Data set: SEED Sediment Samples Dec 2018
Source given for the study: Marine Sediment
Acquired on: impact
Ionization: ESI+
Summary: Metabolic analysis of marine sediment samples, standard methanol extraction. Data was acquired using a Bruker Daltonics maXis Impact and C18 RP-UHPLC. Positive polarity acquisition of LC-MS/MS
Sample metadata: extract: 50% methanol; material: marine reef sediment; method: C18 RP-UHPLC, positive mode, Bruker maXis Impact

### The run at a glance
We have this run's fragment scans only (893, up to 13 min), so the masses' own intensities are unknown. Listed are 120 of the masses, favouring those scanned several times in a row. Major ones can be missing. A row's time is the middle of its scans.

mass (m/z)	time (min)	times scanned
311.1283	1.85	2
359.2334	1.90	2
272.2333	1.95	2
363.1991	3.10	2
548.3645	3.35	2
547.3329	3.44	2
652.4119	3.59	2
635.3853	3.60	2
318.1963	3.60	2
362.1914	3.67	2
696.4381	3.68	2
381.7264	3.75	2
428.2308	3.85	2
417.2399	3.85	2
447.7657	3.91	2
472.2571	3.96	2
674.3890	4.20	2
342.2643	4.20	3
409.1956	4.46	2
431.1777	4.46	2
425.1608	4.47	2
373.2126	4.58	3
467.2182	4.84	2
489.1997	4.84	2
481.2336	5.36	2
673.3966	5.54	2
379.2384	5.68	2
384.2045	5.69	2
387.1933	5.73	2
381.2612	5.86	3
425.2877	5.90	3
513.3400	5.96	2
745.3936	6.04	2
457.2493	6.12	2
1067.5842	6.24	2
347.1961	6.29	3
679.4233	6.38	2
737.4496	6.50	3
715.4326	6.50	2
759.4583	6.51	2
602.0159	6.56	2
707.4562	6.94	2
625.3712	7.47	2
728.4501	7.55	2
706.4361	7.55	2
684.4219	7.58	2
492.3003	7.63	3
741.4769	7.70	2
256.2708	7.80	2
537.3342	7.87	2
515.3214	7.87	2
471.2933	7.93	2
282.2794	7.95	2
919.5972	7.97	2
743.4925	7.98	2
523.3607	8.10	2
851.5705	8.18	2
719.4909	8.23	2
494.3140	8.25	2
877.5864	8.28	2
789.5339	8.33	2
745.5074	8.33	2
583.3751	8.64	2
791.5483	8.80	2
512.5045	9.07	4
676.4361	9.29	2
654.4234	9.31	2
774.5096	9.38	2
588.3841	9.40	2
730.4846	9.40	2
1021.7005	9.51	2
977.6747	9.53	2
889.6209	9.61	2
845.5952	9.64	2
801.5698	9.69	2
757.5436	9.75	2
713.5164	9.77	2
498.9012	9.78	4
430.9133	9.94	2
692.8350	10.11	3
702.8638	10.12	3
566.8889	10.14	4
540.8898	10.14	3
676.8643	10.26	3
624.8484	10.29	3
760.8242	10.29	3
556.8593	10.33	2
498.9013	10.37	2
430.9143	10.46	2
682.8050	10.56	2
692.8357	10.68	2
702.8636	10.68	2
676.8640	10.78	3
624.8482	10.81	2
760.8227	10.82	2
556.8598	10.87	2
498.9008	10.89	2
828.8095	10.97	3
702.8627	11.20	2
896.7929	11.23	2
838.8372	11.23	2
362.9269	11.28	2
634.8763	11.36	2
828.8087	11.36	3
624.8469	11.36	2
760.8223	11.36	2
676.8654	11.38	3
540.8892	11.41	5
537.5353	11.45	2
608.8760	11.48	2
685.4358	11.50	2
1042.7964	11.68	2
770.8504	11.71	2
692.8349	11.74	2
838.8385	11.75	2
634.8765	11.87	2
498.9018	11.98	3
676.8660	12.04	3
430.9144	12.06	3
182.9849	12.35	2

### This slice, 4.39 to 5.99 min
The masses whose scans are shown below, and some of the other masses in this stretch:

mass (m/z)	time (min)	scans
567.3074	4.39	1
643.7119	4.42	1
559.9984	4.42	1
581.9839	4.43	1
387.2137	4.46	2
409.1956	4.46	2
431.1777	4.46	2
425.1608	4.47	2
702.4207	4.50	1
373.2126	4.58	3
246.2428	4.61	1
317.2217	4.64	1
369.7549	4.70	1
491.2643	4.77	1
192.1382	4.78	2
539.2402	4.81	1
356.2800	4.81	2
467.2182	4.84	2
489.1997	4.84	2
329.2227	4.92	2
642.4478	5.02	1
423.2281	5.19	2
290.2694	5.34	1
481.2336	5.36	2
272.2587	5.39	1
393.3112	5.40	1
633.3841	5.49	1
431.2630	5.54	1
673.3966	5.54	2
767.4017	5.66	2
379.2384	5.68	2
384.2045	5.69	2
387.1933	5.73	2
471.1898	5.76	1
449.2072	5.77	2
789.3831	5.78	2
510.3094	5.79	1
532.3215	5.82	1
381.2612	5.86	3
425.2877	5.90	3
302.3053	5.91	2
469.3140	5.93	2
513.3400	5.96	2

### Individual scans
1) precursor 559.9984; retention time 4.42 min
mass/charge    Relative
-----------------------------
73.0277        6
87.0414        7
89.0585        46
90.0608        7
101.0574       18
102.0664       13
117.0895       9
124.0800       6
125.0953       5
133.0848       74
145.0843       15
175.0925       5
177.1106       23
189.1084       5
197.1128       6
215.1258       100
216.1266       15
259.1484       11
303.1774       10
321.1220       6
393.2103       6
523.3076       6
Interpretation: Small ions: 102.0664 C3H8N3O+, 73.0277 C3H5O2+.

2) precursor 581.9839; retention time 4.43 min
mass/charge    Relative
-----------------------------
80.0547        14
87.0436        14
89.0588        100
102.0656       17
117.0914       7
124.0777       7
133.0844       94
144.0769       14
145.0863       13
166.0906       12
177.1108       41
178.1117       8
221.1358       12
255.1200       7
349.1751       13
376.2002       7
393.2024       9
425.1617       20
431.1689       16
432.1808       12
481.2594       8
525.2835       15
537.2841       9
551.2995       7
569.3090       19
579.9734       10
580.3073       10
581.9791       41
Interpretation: Small ions: 145.0863 C7H13O3+, 144.0769 C5H10N3O2+, 117.0914 C6H13O2+, 102.0656 C3H8N3O+, 87.0436 C4H7O2+.

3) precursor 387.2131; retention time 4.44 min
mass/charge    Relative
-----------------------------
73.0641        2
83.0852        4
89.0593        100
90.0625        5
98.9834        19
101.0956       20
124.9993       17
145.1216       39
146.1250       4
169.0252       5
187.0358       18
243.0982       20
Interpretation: [M+H]+ of C16H35O8P, probably bis[2-(2-butoxyethoxy)ethyl] hydrogen phosphate, CCCCOCCOCCOP(=O)(O)OCCOCCOCCCC. Class: Organic phosphoric acids and derivatives.
Ranked candidates for C16H35O8P [M+H]+: 0.70 bis[2-(2-butoxyethoxy)ethyl] hydrogen phosphate, CCCCOCCOCCOP(=O)(O)OCCOCCOCCCC; 0.30 not listed
Peak assignments: 243.0982 C8H20O6P+ (*OP(=O)(O)OCCOCCOCCCC); 187.0358 C4H12O6P+; 169.0252 C4H10O5P+; 145.1216 C8H17O2+ (*CCOCCOCCCC); 124.9993 C2H6O4P+; 101.0956 C6H13O+ (*CCOCCCC); 98.9834 H4O4P+; 89.0593 C4H9O2+

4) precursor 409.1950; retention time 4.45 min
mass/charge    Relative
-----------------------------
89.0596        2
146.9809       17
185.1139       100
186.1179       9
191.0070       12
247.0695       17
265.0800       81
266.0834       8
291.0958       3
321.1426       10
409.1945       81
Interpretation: Elutes with scan 3, and together they fit one molecule, C16H35O8P, as [M+H]+ there and [M+Na]+ here. [M+Na]+ of C16H35O8P; best candidate, uncertain: bis[2-(2-butoxyethoxy)ethyl] hydrogen phosphate, CCCCOCCOCCOP(=O)(O)OCCOCCOCCCC. Class: Organic phosphoric acids and derivatives.
Ranked candidates for C16H35O8P [M+Na]+: 0.69 bis[2-(2-butoxyethoxy)ethyl] hydrogen phosphate, CCCCOCCOCCOP(=O)(O)OCCOCCOCCCC; 0.31 not listed
Peak assignments: 409.1945 C16H35NaO8P+ (precursor); 321.1426 C12H27NaO6P+ (C4H8O2 lost); 265.0800 C8H19NaO6P+; 247.0695 C8H17NaO5P+; 191.0070 C4H9NaO5P+; 185.1139 C8H18NaO3+; 146.9809 C2H5NaO4P+

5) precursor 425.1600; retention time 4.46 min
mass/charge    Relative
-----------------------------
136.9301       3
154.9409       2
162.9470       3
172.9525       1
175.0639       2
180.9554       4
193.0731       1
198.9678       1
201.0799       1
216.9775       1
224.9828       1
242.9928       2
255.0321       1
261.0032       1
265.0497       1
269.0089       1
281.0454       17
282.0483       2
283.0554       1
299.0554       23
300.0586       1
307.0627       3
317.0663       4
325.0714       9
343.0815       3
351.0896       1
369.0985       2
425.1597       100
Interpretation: Reads as metal adduct ion.

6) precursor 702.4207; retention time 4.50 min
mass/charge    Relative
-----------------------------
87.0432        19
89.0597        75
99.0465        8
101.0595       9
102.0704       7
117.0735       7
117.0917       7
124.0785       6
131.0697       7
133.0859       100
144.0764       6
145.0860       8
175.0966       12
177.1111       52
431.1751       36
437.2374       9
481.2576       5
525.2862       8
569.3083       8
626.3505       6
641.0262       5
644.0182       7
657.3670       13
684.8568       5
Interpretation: Small ions: 145.0860 C7H13O3+, 144.0764 C5H10N3O2+, 133.0859 C6H13O3+, 131.0697 C6H11O3+, 101.0595 C5H9O2+, 89.0597 C4H9O2+. Often a marker: 133.0859 (polyethylene glycol unit), 89.0597 (polyethylene glycol unit); isomers are possible.

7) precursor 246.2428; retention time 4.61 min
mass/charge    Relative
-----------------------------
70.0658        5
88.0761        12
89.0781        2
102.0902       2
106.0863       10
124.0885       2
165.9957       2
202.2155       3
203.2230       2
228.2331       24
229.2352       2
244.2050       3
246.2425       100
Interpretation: Composition C14H32NO2+; not identified further. Class: Fatty Acyls. This scan alone may not settle the call.
Peak assignments: 246.2425 C14H32NO2+ (precursor); 202.2155 C12H28NO+ (C2H4O lost)

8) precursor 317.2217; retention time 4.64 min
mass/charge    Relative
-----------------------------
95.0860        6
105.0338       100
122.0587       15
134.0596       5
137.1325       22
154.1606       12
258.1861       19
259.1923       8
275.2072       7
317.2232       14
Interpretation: Best ion formula, uncertain: C19H29N2O2+.
Peak assignments: 317.2232 C19H29N2O2+ (precursor); 137.1325 C10H17+; 134.0596 C8H8NO+; 105.0338 C7H5O+; 95.0860 C7H11+

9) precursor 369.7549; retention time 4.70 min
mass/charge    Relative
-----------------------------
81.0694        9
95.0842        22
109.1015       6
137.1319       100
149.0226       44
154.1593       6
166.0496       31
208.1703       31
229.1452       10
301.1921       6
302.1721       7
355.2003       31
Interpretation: Small ions: 154.1593 C10H20N+, 137.1319 C10H17+, 109.1015 C8H13+, 81.0694 C6H9+.

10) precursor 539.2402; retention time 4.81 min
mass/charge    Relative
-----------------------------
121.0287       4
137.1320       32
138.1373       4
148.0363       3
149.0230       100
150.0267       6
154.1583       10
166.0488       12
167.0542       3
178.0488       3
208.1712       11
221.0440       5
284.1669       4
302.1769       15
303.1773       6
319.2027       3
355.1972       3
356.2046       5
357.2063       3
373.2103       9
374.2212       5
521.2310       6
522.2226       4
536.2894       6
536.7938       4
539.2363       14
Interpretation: Likely formula C29H34N2O8 ([M+H]+, ion C29H35N2O8+).
Peak assignments: 539.2363 C29H35N2O8+ (precursor); 373.2103 C21H29N2O4+; 302.1769 C21H22N2+•; 221.0440 C11H9O5+; 166.0488 C8H8NO3+; 154.1583 C10H20N+; 149.0230 C8H5O3+; 137.1320 C10H17+; 121.0287 C7H5O2+

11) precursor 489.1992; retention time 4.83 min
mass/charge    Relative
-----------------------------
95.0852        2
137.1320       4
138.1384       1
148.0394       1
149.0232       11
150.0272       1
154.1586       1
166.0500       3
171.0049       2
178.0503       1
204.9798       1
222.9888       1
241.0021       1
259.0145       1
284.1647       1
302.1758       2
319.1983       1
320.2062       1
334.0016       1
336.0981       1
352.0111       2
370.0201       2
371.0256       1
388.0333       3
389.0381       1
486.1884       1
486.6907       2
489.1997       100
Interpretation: Likely formula C26H30N2O6 ([M+Na]+, ion C26H30N2NaO6+). Another ion of the same compound would help confirm this.
Peak assignments: 489.1997 C26H30N2NaO6+ (precursor); 302.1758 C18H24NO3+; 284.1647 C18H22NO2+; 178.0503 C9H8NO3+; 166.0500 C8H8NO3+; 154.1586 C10H20N+; 149.0232 C8H5O3+; 148.0394 C8H6NO2+; 137.1320 C10H17+; 95.0852 C7H11+

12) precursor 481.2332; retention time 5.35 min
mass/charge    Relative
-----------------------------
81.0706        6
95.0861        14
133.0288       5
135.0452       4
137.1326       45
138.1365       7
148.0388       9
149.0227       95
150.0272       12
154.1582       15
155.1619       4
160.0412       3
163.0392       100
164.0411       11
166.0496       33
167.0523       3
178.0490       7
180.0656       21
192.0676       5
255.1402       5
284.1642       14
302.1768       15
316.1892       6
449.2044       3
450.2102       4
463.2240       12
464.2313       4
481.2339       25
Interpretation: Likely formula C27H32N2O6 ([M+H]+, ion C27H33N2O6+). Class: Benzene and substituted derivatives.
Peak assignments: 481.2339 C27H33N2O6+ (precursor); 316.1892 C19H26NO3+; 302.1768 C21H22N2+•; 284.1642 C18H22NO2+; 180.0656 C9H10NO3+; 178.0490 C9H8NO3+; 166.0496 C8H8NO3+; 163.0392 C9H7O3+; 154.1582 C10H20N+; 149.0227 C8H5O3+; 148.0388 C8H6NO2+; 137.1326 C10H17+; 133.0288 C8H5O2+; 95.0861 C7H11+; 81.0706 C6H9+

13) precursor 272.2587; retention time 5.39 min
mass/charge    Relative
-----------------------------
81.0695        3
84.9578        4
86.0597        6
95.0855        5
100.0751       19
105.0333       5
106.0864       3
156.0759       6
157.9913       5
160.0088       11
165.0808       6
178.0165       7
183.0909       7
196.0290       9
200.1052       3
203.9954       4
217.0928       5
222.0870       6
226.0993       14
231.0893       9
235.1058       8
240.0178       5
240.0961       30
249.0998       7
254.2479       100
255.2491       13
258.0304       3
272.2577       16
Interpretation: Composition C16H34NO2+; not identified further.
Peak assignments: 272.2577 C16H34NO2+ (precursor); 254.2479 C16H32NO+ (H2O lost); 95.0855 C7H11+

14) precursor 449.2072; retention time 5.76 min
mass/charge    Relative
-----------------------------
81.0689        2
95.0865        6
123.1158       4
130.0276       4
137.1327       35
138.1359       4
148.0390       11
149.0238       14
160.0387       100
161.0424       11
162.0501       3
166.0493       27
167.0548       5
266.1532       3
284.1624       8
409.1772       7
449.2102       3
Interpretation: Likely formula C26H28N2O5 ([M+H]+, ion C26H29N2O5+).
Peak assignments: 449.2102 C26H29N2O5+ (precursor); 166.0493 C8H8NO3+; 160.0387 C9H6NO2+; 149.0238 C8H5O3+; 148.0390 C8H6NO2+; 137.1327 C10H17+; 123.1158 C9H15+

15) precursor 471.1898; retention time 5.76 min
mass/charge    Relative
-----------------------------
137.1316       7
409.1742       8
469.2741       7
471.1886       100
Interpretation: Comes out with scan 14, and the two masses fit one molecule, C26H28N2O5, as [M+H]+ there and [M+Na]+ here. The ion is then C26H28N2NaO5+.
Peak assignments: 471.1886 C26H28N2NaO5+ (precursor); 137.1316 C10H17+

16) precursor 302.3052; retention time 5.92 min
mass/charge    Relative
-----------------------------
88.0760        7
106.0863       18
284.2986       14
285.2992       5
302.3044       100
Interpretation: Composition C18H40NO2+; not identified further.
Peak assignments: 302.3044 C18H40NO2+ (precursor); 106.0863 C4H12NO2+; 88.0760 C4H10NO+

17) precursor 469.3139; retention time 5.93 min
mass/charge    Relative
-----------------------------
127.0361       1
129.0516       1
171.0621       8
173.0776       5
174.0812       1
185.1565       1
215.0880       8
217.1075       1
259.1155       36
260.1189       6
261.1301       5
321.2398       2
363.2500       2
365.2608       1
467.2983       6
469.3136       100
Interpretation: Formula candidates: C24H46NaO7+ 0.49.

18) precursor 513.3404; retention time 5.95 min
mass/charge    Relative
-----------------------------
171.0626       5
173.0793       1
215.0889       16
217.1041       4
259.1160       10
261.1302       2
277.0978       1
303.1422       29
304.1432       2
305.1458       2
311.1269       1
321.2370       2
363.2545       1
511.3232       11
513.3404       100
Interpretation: Likely formula C26H50O8 ([M+Na]+, ion C26H50NaO8+).

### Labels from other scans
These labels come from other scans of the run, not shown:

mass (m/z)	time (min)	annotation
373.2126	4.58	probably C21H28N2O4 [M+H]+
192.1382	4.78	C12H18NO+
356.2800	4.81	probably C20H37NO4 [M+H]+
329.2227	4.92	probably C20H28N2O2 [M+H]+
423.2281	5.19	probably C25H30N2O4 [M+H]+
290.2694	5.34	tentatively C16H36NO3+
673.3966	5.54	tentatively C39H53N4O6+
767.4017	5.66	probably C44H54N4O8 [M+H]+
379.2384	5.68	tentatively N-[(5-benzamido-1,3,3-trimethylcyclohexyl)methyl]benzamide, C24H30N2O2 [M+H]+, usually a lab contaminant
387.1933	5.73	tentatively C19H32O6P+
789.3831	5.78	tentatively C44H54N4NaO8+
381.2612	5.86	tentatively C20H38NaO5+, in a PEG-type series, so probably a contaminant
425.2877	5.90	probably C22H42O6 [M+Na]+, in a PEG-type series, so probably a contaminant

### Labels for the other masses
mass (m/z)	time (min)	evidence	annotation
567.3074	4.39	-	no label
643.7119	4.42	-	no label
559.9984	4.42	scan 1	no label
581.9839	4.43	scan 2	no label
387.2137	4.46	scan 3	likely bis[2-(2-butoxyethoxy)ethyl] hydrogen phosphate, C16H35O8P [M+H]+, usually a lab contaminant
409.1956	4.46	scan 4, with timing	probably [M+Na]+ of the molecule that gives 387.2137 (C16H35O8P), usually a lab contaminant
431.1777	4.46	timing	probably [M+2Na-H]+ of the molecule that gives 387.2137 (C16H35O8P), usually a lab contaminant
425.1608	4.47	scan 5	probably a metal adduct ion
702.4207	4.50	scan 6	no label
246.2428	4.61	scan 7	probably C14H32NO2+
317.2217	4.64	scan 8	tentatively C19H29N2O2+
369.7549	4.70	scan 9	no label
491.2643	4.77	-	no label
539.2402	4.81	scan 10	probably C29H34N2O8 [M+H]+
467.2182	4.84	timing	probably [M+H]+ of the molecule that gives 489.1997 (C26H30N2O6)
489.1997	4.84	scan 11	probably C26H30N2O6 [M+Na]+
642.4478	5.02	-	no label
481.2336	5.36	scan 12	probably C27H32N2O6 [M+H]+
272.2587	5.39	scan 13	C16H34NO2+
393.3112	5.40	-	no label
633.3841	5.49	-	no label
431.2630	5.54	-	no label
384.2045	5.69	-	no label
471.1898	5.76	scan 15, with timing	probably [M+Na]+ of the molecule that gives 449.2072 (C26H28N2O5)
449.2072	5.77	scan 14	probably C26H28N2O5 [M+H]+
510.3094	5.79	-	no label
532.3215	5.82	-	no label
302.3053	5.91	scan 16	C18H40NO2+
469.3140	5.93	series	probably a PEG-type polymer or detergent, one of a series 44.026 Da apart in neutral mass
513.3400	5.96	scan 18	probably C26H50O8 [M+Na]+, in a PEG-type series, so probably a contaminant

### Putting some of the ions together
- At 4.46 min, 3 masses probably come from one molecule, likely bis[2-(2-butoxyethoxy)ethyl] hydrogen phosphate (C16H35O8P), usually a lab contaminant: 387.2137 [M+H]+, 409.1956 [M+Na]+ and 431.1777 [M+2Na-H]+.
- At 4.84 min, 2 masses probably come from one molecule, C26H30N2O6: 489.1997 [M+Na]+ and 467.2182 [M+H]+.
- At 5.77 min, 2 masses probably come from one molecule, C26H28N2O5: 449.2072 [M+H]+ and 471.1898 [M+Na]+.